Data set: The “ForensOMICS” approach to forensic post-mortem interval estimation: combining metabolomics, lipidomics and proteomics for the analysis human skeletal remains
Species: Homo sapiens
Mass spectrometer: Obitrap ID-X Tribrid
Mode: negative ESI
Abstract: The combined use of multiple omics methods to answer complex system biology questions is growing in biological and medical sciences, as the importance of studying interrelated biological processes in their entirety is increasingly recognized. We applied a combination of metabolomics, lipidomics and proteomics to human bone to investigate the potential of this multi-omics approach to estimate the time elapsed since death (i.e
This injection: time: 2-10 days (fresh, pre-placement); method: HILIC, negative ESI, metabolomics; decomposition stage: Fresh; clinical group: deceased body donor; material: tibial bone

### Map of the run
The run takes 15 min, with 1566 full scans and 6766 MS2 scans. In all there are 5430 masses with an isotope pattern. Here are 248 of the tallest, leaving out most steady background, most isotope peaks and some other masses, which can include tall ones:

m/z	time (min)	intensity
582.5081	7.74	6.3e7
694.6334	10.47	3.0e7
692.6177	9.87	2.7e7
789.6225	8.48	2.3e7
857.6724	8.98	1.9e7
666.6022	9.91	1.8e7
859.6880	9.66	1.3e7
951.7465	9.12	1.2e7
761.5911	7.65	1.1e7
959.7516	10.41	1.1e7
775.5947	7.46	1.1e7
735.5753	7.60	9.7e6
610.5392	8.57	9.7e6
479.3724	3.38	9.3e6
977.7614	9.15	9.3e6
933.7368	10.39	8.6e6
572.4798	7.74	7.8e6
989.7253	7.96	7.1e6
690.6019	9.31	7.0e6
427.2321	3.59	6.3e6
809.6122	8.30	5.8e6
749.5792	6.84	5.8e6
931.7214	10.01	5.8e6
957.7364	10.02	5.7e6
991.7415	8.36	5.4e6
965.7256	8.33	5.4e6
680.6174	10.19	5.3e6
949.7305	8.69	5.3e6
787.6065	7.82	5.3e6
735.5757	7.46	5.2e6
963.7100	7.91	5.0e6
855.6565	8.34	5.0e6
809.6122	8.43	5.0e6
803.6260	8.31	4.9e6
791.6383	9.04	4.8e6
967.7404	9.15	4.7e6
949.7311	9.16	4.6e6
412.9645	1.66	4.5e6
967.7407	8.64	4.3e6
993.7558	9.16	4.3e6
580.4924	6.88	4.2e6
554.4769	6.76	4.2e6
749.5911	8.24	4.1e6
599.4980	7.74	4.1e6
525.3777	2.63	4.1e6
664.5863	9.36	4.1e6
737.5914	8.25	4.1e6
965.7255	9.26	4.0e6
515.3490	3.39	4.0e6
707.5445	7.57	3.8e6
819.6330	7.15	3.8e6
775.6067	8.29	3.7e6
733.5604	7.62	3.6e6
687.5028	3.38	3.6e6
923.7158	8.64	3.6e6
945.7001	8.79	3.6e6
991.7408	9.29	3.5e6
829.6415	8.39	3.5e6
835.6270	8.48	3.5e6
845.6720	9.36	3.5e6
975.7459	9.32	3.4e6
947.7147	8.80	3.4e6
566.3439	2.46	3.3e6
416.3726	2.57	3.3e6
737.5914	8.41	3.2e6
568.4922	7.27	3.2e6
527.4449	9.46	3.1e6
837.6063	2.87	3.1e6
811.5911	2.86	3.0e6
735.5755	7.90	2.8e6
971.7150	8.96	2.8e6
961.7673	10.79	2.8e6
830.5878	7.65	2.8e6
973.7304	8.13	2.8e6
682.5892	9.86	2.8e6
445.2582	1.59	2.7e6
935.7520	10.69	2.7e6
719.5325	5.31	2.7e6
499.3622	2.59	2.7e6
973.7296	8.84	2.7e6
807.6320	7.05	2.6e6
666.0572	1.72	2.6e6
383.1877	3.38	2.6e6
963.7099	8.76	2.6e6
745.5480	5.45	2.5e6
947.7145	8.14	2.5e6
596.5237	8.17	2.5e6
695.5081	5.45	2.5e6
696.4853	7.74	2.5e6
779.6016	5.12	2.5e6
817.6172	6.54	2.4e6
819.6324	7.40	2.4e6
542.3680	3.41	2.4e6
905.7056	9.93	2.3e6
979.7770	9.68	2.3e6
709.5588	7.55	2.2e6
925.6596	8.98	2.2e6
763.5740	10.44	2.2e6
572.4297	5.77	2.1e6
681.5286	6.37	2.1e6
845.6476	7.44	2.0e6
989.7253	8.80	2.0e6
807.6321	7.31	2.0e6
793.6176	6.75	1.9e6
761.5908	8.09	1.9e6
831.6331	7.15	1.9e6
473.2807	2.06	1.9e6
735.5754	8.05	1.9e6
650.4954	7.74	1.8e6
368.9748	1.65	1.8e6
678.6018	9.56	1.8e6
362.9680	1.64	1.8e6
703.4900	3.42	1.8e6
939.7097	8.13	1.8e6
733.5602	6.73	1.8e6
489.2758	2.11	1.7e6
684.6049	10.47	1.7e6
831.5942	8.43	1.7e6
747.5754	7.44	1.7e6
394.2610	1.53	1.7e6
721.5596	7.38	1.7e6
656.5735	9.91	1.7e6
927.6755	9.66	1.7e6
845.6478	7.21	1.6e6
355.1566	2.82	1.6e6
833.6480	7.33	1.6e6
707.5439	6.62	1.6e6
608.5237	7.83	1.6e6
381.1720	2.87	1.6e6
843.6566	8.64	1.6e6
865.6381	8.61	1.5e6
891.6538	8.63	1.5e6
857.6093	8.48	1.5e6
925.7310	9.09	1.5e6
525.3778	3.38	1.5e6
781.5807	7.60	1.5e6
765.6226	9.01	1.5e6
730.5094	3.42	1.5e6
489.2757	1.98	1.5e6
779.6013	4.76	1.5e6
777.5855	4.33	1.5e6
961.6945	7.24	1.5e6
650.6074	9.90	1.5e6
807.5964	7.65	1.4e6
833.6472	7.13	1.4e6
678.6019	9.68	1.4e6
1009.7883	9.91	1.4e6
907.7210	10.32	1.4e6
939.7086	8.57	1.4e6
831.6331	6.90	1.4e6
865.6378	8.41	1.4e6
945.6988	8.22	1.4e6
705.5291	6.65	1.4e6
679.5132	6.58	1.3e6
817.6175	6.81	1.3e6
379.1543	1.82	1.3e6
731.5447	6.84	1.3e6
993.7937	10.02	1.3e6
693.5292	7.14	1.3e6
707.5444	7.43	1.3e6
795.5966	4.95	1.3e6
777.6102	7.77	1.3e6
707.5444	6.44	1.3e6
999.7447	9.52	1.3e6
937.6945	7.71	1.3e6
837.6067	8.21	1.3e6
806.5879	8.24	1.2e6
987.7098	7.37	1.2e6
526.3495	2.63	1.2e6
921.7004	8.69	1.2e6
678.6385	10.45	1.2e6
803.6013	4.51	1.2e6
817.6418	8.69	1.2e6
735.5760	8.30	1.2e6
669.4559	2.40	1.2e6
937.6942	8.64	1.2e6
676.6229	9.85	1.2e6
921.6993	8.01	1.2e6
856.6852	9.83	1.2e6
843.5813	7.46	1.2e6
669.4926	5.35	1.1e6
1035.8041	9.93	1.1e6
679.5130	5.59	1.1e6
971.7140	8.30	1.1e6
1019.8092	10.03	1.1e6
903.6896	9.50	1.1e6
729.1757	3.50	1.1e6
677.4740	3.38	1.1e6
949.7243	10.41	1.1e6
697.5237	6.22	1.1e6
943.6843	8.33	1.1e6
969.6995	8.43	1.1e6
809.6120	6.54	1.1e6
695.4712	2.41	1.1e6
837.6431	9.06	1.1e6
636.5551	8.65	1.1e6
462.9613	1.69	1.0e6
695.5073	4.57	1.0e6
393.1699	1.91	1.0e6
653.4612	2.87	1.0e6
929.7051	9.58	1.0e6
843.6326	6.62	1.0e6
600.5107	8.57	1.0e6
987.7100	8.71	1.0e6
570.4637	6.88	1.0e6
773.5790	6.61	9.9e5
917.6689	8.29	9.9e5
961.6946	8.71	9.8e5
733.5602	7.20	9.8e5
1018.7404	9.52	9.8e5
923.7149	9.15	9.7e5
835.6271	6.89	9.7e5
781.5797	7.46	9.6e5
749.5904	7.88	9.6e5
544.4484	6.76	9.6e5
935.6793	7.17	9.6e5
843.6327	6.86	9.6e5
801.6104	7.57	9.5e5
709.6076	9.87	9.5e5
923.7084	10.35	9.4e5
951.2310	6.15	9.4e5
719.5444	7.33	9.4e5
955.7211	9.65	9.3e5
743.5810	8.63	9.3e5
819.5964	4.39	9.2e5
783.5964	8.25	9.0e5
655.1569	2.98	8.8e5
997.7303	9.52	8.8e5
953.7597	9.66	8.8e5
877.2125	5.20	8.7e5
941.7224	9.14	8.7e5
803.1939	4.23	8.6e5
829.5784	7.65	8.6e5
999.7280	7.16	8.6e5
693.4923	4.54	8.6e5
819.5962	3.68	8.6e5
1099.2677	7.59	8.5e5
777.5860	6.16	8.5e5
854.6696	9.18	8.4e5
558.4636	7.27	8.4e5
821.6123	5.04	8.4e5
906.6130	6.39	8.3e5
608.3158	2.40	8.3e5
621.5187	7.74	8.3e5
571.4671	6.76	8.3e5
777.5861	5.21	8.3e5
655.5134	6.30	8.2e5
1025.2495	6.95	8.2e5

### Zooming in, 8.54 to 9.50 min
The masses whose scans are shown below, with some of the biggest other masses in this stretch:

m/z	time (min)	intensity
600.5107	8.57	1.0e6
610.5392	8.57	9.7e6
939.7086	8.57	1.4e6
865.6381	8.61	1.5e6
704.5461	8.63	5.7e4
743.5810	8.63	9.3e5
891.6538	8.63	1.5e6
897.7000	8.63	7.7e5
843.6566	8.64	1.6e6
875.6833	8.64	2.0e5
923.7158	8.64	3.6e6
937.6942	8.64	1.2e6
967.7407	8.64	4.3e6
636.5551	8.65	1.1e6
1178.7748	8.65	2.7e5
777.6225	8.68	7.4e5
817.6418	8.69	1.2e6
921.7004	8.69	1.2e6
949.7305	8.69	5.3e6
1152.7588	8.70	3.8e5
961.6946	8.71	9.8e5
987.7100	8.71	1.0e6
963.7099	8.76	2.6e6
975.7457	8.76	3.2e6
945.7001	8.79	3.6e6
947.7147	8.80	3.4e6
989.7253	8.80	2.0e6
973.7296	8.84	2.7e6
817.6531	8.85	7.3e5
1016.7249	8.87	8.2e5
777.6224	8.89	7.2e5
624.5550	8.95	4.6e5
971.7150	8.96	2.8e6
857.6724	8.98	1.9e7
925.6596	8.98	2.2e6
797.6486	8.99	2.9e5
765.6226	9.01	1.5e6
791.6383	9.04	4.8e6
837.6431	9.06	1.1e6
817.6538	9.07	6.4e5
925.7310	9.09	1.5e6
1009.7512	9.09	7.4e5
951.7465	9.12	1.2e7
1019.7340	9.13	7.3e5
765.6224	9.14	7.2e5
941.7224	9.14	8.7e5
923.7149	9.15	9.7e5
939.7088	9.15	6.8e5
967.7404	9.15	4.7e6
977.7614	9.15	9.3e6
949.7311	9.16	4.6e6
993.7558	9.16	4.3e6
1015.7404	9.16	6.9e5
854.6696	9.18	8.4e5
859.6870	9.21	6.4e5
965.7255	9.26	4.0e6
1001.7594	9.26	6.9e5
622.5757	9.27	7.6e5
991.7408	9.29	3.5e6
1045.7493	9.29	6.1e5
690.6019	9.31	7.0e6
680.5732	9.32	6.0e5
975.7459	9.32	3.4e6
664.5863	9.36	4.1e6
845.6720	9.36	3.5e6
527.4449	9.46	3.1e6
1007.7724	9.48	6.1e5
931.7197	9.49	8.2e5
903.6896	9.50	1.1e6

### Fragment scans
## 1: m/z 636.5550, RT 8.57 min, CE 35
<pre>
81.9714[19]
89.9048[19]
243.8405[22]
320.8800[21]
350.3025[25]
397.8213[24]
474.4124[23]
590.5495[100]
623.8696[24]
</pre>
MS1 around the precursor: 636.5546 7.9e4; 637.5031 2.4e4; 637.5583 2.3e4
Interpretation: Tentative composition C39H74NO5-. Confidence 0.74.
Fragment ions:
m/z 350.3025 C22H40NO2-
m/z 474.4124 C27H56NO5-
m/z 590.5495 C38H72NO3-

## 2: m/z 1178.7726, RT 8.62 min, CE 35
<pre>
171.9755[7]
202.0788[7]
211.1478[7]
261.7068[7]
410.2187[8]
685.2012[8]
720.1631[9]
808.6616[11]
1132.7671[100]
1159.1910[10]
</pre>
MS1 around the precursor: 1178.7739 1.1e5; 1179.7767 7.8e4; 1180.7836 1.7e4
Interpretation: Tentative composition C58H104N11O14-. Confidence 0.55.
Fragment ions:
m/z 211.1478 C16H19-
m/z 1132.7671 C57H102N11O12-

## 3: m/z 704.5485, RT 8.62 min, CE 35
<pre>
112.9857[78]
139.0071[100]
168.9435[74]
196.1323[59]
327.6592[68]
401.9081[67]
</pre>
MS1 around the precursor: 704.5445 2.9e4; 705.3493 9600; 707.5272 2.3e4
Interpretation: Tentative composition C40H75NNaO7-. Another ion of the same compound would help confirm this. Some main peaks are unassigned, so the spectrum may be mixed.

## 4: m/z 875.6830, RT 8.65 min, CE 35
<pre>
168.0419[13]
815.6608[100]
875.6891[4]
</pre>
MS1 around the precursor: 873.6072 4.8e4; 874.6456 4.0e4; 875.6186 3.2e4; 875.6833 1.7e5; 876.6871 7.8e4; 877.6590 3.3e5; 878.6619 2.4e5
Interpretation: Likely the lipid SM 42:1;O3 (C47H95N2O7P, [M+HCOO]-). Confidence 0.70.
Fragment ions:
m/z 168.0419 C4H11NO4P-
m/z 815.6608 C46H92N2O7P-
m/z 875.6891 precursor

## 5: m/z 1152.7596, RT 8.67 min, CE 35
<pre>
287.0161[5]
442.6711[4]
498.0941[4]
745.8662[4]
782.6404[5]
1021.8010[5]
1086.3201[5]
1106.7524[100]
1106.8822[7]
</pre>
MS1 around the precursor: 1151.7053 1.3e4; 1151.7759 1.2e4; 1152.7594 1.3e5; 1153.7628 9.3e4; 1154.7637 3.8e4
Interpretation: Tentative composition C59H110NO20-. Confidence 0.52.
Fragment ions:
m/z 782.6404 C42H88NO11-
m/z 1106.7524 C58H108NO18-

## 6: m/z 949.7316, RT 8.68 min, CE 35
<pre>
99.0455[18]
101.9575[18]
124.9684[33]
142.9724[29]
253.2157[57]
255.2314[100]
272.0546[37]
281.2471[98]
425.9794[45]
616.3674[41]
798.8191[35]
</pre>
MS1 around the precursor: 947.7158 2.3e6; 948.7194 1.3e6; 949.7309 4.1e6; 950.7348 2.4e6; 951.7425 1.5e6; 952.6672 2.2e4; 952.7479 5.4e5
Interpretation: Tentative composition C63H97O6-. A better scan would help confirm this. Confidence 0.73.
Fragment ions:
m/z 99.0455 C5H7O2-
m/z 253.2157 C16H29O2-
m/z 255.2314 C16H31O2-
m/z 281.2471 C18H33O2-

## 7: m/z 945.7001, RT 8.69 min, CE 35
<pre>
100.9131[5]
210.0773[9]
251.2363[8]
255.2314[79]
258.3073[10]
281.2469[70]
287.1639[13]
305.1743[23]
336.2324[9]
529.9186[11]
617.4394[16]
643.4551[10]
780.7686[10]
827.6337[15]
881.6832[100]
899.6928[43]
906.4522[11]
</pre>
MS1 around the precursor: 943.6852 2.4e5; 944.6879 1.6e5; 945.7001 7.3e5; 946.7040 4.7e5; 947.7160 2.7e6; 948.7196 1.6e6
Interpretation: Tentative composition C56H97O11-. Confidence 0.88.
Fragment ions:
m/z 251.2363 C17H31O-
m/z 255.2314 C16H31O2-
m/z 281.2469 C18H33O2-
m/z 287.1639 C18H23O3-
m/z 305.1743 C18H25O4-
m/z 617.4394 C37H61O7-
m/z 643.4551 C39H63O7-
m/z 827.6337 C51H87O8-
m/z 881.6832 C55H93O8-
m/z 899.6928 C55H95O9-

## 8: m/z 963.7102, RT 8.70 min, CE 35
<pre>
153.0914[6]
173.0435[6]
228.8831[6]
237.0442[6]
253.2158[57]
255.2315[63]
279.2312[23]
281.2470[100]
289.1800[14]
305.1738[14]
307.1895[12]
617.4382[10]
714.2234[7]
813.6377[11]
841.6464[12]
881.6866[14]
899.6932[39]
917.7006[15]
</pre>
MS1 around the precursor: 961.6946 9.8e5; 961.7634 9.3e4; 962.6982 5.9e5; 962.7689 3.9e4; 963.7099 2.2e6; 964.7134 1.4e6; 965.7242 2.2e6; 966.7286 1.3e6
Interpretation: Tentative composition C56H99O12-. Confidence 0.58.
Fragment ions:
m/z 153.0914 C9H13O2-
m/z 173.0435 C7H9O5-
m/z 253.2158 C16H29O2-
m/z 255.2315 C16H31O2-
m/z 279.2312 C18H31O2-
m/z 281.2470 C18H33O2-
m/z 289.1800 C18H25O3-
m/z 305.1738 C18H25O4-
m/z 307.1895 C18H27O4-
m/z 617.4382 C37H61O7-
m/z 841.6464 C52H89O8-
m/z 881.6866 C55H93O8-
m/z 899.6932 C55H95O9-
m/z 917.7006 C55H97O10-

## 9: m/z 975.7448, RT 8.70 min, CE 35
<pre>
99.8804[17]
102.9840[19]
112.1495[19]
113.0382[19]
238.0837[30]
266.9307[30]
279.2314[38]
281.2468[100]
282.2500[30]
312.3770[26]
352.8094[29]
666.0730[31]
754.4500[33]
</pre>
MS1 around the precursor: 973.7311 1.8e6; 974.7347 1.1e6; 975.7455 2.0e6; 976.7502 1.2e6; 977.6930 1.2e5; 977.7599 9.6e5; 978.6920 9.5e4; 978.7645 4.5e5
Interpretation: Tentative composition C65H99O6-. Some main peaks are unassigned, so the spectrum may be mixed.

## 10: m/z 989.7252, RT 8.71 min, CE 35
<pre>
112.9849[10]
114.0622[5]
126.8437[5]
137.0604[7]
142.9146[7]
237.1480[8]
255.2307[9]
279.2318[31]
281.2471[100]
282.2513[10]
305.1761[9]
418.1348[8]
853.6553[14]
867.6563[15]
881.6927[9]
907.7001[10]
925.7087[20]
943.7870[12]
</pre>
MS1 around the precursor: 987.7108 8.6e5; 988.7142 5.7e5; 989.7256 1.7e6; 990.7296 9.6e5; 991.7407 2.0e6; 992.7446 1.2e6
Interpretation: Tentative composition C58H101O12-. Another ion of the same compound would help confirm this. Confidence 0.56.
Fragment ions:
m/z 137.0604 C8H9O2-
m/z 237.1480 C14H21O3-
m/z 255.2307 C16H31O2-
m/z 279.2318 C18H31O2-
m/z 281.2471 C18H33O2-
m/z 305.1761 C18H25O4-
m/z 853.6553 C53H89O8-
m/z 867.6563 C50H91O11-
m/z 881.6927 C55H93O8-
m/z 907.7001 C57H95O8-
m/z 925.7087 C57H97O9-

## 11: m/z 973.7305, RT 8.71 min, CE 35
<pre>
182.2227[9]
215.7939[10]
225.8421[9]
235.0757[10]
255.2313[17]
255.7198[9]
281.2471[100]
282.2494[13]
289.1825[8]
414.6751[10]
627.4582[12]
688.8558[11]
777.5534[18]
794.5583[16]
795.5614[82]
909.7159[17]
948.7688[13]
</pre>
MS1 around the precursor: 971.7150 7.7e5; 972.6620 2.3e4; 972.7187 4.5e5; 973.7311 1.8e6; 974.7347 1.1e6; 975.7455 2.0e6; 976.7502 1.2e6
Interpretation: Ion formula C58H101O11-; adduct and structure open. Confidence 0.96.
Fragment ions:
m/z 235.0757 C16H11O2-
m/z 255.2313 C16H31O2-
m/z 281.2471 C18H33O2-
m/z 289.1825 C18H25O3-
m/z 627.4582 C39H63O6-
m/z 777.5534 C45H77O10-
m/z 795.5614 C45H79O11-
m/z 909.7159 C57H97O8-

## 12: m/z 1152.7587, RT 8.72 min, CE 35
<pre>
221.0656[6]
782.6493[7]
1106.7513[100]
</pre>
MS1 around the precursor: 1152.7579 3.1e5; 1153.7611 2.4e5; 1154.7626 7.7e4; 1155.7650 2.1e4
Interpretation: Ion formula C59H110NO20-; adduct and structure open. Confidence 0.98. Class: Sphingolipids.
Fragment ions:
m/z 221.0656 C8H13O7-
m/z 782.6493 C46H88NO8-
m/z 1106.7513 C58H108NO18-

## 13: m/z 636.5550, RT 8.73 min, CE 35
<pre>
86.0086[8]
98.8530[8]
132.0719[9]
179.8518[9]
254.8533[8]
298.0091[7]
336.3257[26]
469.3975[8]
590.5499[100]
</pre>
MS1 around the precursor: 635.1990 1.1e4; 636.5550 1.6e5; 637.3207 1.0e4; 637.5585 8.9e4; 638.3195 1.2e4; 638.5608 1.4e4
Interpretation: Tentative composition C39H74NO5-. Confidence 0.78.
Fragment ions:
m/z 336.3257 C22H42NO-
m/z 590.5499 C38H72NO3-

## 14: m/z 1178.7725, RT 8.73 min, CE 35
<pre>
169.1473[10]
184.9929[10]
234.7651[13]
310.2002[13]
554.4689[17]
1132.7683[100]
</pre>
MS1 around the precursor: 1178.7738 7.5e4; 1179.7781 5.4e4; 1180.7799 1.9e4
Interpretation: Tentative composition C58H104N11O14-. Confidence 0.55.
Fragment ions:
m/z 1132.7683 C57H102N11O12-

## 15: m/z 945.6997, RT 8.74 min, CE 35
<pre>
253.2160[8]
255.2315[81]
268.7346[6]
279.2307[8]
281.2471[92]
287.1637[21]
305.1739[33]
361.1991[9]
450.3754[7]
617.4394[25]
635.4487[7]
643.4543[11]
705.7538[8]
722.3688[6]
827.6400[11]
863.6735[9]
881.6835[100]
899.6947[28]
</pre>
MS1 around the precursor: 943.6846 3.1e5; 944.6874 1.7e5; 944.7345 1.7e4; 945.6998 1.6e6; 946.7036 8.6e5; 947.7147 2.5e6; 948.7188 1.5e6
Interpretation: Tentative composition C56H97O11-. Confidence 0.88.
Fragment ions:
m/z 253.2160 C16H29O2-
m/z 255.2315 C16H31O2-
m/z 279.2307 C18H31O2-
m/z 281.2471 C18H33O2-
m/z 287.1637 C18H23O3-
m/z 305.1739 C18H25O4-
m/z 361.1991 C21H29O5-
m/z 617.4394 C37H61O7-
m/z 635.4487 C37H63O8-
m/z 643.4543 C39H63O7-
m/z 827.6400 C51H87O8-
m/z 863.6735 C55H91O7-
m/z 881.6835 C55H93O8-
m/z 899.6947 C55H95O9-

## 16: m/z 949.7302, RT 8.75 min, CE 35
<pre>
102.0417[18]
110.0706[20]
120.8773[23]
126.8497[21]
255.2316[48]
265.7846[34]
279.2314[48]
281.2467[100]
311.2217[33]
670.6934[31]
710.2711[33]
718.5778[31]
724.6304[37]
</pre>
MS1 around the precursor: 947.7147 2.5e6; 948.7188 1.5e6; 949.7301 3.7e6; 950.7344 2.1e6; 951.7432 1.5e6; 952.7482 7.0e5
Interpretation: Tentative composition C63H97O6-.
Fragment ions:
m/z 255.2316 C16H31O2-
m/z 279.2314 C18H31O2-
m/z 281.2467 C18H33O2-
m/z 311.2217 C18H31O4-

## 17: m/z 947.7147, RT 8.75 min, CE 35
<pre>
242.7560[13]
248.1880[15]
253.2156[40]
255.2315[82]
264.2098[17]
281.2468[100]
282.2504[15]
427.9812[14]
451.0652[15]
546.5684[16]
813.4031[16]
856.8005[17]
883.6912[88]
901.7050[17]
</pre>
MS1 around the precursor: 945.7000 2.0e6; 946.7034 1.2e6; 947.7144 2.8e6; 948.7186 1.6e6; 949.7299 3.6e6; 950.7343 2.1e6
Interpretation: Tentative composition C56H99O11-. Confidence 0.64.
Fragment ions:
m/z 253.2156 C16H29O2-
m/z 255.2315 C16H31O2-
m/z 281.2468 C18H33O2-
m/z 901.7050 C55H97O9-

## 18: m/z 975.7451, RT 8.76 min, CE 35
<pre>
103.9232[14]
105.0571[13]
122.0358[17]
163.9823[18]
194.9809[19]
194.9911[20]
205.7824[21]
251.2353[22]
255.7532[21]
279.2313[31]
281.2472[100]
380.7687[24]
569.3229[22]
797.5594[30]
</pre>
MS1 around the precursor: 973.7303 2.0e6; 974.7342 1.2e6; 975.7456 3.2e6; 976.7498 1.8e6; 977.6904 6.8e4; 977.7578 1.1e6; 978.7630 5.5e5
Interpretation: Tentative composition C65H99O6-. A better scan would help confirm this. Confidence 0.73.
Fragment ions:
m/z 251.2353 C17H31O-
m/z 279.2313 C18H31O2-
m/z 281.2472 C18H33O2-
m/z 569.3229 C37H45O5-

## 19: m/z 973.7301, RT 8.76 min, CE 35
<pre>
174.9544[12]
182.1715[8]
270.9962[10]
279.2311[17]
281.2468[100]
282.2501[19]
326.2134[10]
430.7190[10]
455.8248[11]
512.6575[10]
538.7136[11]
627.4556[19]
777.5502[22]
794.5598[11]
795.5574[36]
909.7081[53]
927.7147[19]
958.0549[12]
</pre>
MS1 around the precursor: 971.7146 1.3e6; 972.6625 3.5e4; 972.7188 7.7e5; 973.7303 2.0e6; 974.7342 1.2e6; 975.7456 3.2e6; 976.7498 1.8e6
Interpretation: Ion formula C58H101O11-; adduct and structure open. A better scan would help confirm this. Confidence 0.94.
Fragment ions:
m/z 279.2311 C18H31O2-
m/z 281.2468 C18H33O2-
m/z 627.4556 C39H63O6-
m/z 777.5502 C45H77O10-
m/z 795.5574 C45H79O11-
m/z 909.7081 C57H97O8-

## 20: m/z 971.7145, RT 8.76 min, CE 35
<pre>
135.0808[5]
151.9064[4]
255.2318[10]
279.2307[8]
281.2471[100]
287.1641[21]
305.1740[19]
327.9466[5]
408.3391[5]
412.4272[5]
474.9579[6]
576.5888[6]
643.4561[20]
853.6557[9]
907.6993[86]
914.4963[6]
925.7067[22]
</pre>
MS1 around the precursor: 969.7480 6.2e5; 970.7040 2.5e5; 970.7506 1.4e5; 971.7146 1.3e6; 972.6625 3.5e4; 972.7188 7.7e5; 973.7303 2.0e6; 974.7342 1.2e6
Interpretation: Tentative composition C58H99O11-. Confidence 0.82.
Fragment ions:
m/z 135.0808 C9H11O-
m/z 255.2318 C16H31O2-
m/z 279.2307 C18H31O2-
m/z 281.2471 C18H33O2-
m/z 287.1641 C18H23O3-
m/z 305.1740 C18H25O4-
m/z 643.4561 C39H63O7-
m/z 853.6557 C53H89O8-
m/z 907.6993 C57H95O8-
m/z 925.7067 C57H97O9-

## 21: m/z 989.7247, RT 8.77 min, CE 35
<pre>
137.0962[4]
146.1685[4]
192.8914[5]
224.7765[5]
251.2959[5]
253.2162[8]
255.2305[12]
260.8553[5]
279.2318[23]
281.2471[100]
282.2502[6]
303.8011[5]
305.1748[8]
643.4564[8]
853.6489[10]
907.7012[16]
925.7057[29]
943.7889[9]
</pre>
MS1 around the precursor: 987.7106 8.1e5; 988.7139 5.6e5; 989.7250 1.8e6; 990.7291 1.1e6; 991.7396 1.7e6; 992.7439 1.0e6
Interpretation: Tentative composition C58H101O12-. Another ion of the same compound would help confirm this. Confidence 0.62.
Fragment ions:
m/z 137.0962 C9H13O-
m/z 253.2162 C16H29O2-
m/z 255.2305 C16H31O2-
m/z 279.2318 C18H31O2-
m/z 281.2471 C18H33O2-
m/z 305.1748 C18H25O4-
m/z 853.6489 C53H89O8-
m/z 907.7012 C57H95O8-
m/z 925.7057 C57H97O9-

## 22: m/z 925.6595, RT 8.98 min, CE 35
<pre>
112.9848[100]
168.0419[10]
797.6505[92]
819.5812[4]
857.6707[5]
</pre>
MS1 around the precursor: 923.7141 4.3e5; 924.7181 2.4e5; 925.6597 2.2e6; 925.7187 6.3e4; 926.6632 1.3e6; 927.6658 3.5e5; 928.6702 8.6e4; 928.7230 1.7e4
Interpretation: Ion formula C49H95N2NaO10P-; adduct and structure open. Another ion of the same compound would help confirm this. Confidence 0.93.
Fragment ions:
m/z 112.9848 C2H2NaO4-

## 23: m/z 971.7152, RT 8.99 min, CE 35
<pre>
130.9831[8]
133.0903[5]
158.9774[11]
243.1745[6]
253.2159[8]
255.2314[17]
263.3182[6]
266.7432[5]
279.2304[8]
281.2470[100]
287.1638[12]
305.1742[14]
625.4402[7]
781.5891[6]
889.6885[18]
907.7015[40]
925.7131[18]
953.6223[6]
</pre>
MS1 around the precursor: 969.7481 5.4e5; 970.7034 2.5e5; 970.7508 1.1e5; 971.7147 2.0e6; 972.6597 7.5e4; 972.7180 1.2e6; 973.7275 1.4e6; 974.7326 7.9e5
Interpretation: Tentative composition C58H99O11-. Confidence 0.82.
Fragment ions:
m/z 243.1745 C17H23O-
m/z 253.2159 C16H29O2-
m/z 255.2314 C16H31O2-
m/z 279.2304 C18H31O2-
m/z 281.2470 C18H33O2-
m/z 287.1638 C18H23O3-
m/z 305.1742 C18H25O4-
m/z 625.4402 C39H61O6-
m/z 781.5891 C49H81O7-
m/z 889.6885 C57H93O7-
m/z 907.7015 C57H95O8-
m/z 925.7131 C57H97O9-

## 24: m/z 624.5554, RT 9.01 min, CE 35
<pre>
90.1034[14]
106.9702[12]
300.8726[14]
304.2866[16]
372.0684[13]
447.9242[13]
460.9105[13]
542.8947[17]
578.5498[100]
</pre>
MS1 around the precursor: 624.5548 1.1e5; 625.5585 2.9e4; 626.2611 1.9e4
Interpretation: Tentative composition C38H74NO5-. Confidence 0.75.
Fragment ions:
m/z 304.2866 C17H38NO3-
m/z 578.5498 C37H72NO3-

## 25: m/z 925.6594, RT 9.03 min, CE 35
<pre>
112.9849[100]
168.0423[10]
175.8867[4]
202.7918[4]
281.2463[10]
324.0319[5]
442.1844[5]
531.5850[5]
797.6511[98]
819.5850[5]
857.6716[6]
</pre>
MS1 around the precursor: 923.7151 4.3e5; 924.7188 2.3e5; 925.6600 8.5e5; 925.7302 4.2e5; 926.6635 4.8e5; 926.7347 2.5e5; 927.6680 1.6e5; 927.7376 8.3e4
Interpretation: Tentative composition C49H95N2NaO10P-. Another ion of the same compound would help confirm this. Confidence 0.71.
Fragment ions:
m/z 112.9849 C2H2NaO4-
m/z 531.5850 C38H75-

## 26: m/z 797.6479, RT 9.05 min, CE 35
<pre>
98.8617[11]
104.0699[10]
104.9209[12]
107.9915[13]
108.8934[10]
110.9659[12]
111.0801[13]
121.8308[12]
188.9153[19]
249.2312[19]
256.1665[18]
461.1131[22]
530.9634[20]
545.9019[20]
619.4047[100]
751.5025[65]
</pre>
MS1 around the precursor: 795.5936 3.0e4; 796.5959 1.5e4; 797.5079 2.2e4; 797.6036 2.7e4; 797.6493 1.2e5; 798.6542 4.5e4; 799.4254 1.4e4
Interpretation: Appears at about the same time as scan 22, which has this ion among its fragments, so it may be a piece formed before the scan. From this scan alone: Ion formula C46H90N2O6P-; adduct and structure open. Another ion of the same compound would help confirm this. Some main peaks are unassigned, so the spectrum may be mixed.

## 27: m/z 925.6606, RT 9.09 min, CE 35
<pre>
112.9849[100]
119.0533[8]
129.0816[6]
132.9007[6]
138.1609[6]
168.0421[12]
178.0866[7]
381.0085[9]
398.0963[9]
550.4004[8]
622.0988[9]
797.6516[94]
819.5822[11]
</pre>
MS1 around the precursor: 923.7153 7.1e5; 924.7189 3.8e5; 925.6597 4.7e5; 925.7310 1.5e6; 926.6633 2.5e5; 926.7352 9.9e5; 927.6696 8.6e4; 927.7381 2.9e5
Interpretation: Tentative composition C49H95N2NaO10P-. Another ion of the same compound would help confirm this. Confidence 0.64. The spectrum may be mixed.
Fragment ions:
m/z 112.9849 C2H2NaO4-
m/z 178.0866 C10H12NO2-

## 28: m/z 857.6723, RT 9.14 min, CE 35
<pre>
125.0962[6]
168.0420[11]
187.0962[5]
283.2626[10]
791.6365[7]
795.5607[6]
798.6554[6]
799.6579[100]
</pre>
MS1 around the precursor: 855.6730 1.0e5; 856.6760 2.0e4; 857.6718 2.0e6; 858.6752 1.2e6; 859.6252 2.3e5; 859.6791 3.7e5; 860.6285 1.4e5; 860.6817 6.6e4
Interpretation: Likely the lipid SM 41:2;O2 (C46H91N2O6P, [M+CH3COO]-). Confidence 0.78.
Fragment ions:
m/z 125.0962 C8H13O-
m/z 168.0420 C4H11NO4P-
m/z 187.0962 C9H15O4-
m/z 283.2626 C18H35O2-
m/z 799.6579 C47H92O7P-

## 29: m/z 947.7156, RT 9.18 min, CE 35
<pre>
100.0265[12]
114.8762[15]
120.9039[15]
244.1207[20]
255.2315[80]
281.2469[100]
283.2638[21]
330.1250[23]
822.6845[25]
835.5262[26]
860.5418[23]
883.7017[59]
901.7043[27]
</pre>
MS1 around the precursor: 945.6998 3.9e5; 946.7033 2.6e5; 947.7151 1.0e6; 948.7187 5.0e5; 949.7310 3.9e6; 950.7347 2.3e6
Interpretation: Tentative composition C56H99O11-. A better scan would help confirm this. Confidence 0.89.
Fragment ions:
m/z 255.2315 C16H31O2-
m/z 281.2469 C18H33O2-
m/z 283.2638 C18H35O2-
m/z 883.7017 C55H95O8-
m/z 901.7043 C55H97O9-

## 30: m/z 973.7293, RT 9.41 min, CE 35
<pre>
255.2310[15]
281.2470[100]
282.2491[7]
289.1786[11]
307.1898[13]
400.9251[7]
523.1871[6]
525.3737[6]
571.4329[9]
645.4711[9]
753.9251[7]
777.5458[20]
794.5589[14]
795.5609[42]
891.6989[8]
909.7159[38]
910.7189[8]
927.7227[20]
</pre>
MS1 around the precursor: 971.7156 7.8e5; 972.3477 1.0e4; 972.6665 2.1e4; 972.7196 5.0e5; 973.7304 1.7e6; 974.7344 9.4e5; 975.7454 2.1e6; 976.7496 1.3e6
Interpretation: Ion formula C58H101O11-; adduct and structure open. Confidence 0.96.
Fragment ions:
m/z 255.2310 C16H31O2-
m/z 281.2470 C18H33O2-
m/z 289.1786 C18H25O3-
m/z 307.1898 C18H27O4-
m/z 571.4329 C36H59O5-
m/z 645.4711 C39H65O7-
m/z 777.5458 C45H77O10-
m/z 795.5609 C45H79O11-
m/z 891.6989 C57H95O7-
m/z 909.7159 C57H97O8-
m/z 927.7227 C57H99O9-

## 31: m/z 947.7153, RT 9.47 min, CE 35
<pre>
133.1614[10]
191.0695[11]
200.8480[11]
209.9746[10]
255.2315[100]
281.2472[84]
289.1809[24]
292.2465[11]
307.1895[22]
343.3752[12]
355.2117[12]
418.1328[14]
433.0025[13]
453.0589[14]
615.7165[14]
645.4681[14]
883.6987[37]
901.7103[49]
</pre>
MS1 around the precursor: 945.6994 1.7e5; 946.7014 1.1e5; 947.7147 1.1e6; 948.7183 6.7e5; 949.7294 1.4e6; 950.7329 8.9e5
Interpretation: Ion formula C56H99O11-; adduct and structure open. Confidence 0.91.
Fragment ions:
m/z 191.0695 C11H11O3-
m/z 255.2315 C16H31O2-
m/z 281.2472 C18H33O2-
m/z 289.1809 C18H25O3-
m/z 307.1895 C18H27O4-
m/z 355.2117 C19H31O6-
m/z 645.4681 C39H65O7-
m/z 883.6987 C55H95O8-
m/z 901.7103 C55H97O9-

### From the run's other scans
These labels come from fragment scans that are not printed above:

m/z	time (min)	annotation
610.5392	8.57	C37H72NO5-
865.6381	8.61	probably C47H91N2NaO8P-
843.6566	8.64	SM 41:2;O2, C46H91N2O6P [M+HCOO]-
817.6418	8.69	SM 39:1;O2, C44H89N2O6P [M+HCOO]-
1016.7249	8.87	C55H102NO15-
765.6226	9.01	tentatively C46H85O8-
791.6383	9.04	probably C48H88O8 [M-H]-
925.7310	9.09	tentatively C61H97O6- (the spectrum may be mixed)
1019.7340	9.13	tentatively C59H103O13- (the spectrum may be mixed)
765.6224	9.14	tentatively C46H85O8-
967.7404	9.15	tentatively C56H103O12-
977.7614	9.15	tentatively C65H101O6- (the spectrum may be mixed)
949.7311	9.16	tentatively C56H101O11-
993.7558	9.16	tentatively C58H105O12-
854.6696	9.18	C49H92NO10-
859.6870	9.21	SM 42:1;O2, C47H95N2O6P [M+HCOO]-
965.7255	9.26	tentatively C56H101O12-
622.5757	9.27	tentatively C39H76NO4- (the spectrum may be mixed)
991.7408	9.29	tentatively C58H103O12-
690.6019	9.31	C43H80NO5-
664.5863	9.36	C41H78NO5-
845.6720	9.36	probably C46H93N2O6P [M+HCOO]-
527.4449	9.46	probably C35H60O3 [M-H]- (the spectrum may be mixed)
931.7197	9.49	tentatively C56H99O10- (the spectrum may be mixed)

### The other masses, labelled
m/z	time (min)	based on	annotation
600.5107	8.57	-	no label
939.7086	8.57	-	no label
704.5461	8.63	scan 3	tentatively C40H75NNaO7- (the spectrum may be mixed)
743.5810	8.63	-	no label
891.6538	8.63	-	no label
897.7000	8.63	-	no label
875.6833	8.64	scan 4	likely SM 42:1;O3, C47H95N2O7P [M+HCOO]-
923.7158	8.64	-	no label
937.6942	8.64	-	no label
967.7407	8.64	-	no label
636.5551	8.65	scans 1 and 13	tentatively C39H74NO5-
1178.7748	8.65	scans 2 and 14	tentatively C58H104N11O14-
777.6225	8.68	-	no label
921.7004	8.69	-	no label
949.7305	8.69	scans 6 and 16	tentatively C63H97O6-
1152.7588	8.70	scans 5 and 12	tentatively C59H110NO20-
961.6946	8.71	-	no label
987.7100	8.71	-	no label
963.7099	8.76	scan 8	tentatively C56H99O12-
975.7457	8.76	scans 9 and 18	tentatively C65H99O6- (the spectrum may be mixed)
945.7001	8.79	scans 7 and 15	tentatively C56H97O11-
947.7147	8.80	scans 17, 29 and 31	tentatively C56H99O11-
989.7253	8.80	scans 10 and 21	tentatively C58H101O12-
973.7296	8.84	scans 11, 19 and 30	C58H101O11-
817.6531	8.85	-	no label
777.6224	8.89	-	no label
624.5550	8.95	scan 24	tentatively C38H74NO5-
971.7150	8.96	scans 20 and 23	tentatively C58H99O11-
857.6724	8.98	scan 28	likely SM 41:2;O2, C46H91N2O6P [M+CH3COO]-
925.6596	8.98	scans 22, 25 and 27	probably C49H95N2NaO10P-
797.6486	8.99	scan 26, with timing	probably [M-H]- of the molecule that gives 857.6724 (likely SM 41:2;O2)
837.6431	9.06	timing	probably [M+HCOO]- of the molecule that gives 791.6383 (C48H88O8)
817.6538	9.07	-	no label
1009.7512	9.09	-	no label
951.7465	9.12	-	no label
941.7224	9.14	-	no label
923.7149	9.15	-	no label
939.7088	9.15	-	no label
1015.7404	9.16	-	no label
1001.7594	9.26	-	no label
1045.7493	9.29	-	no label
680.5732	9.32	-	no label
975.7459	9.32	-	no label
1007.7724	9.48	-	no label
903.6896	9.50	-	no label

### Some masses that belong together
- At 8.98 min, 2 masses probably come from one molecule, likely SM 41:2;O2 (C46H91N2O6P): 857.6724 [M+CH3COO]- and 797.6486 [M-H]-.
- At 9.04 min, 2 masses probably come from one molecule, C48H88O8: 791.6383 [M-H]- and 837.6431 [M+HCOO]-.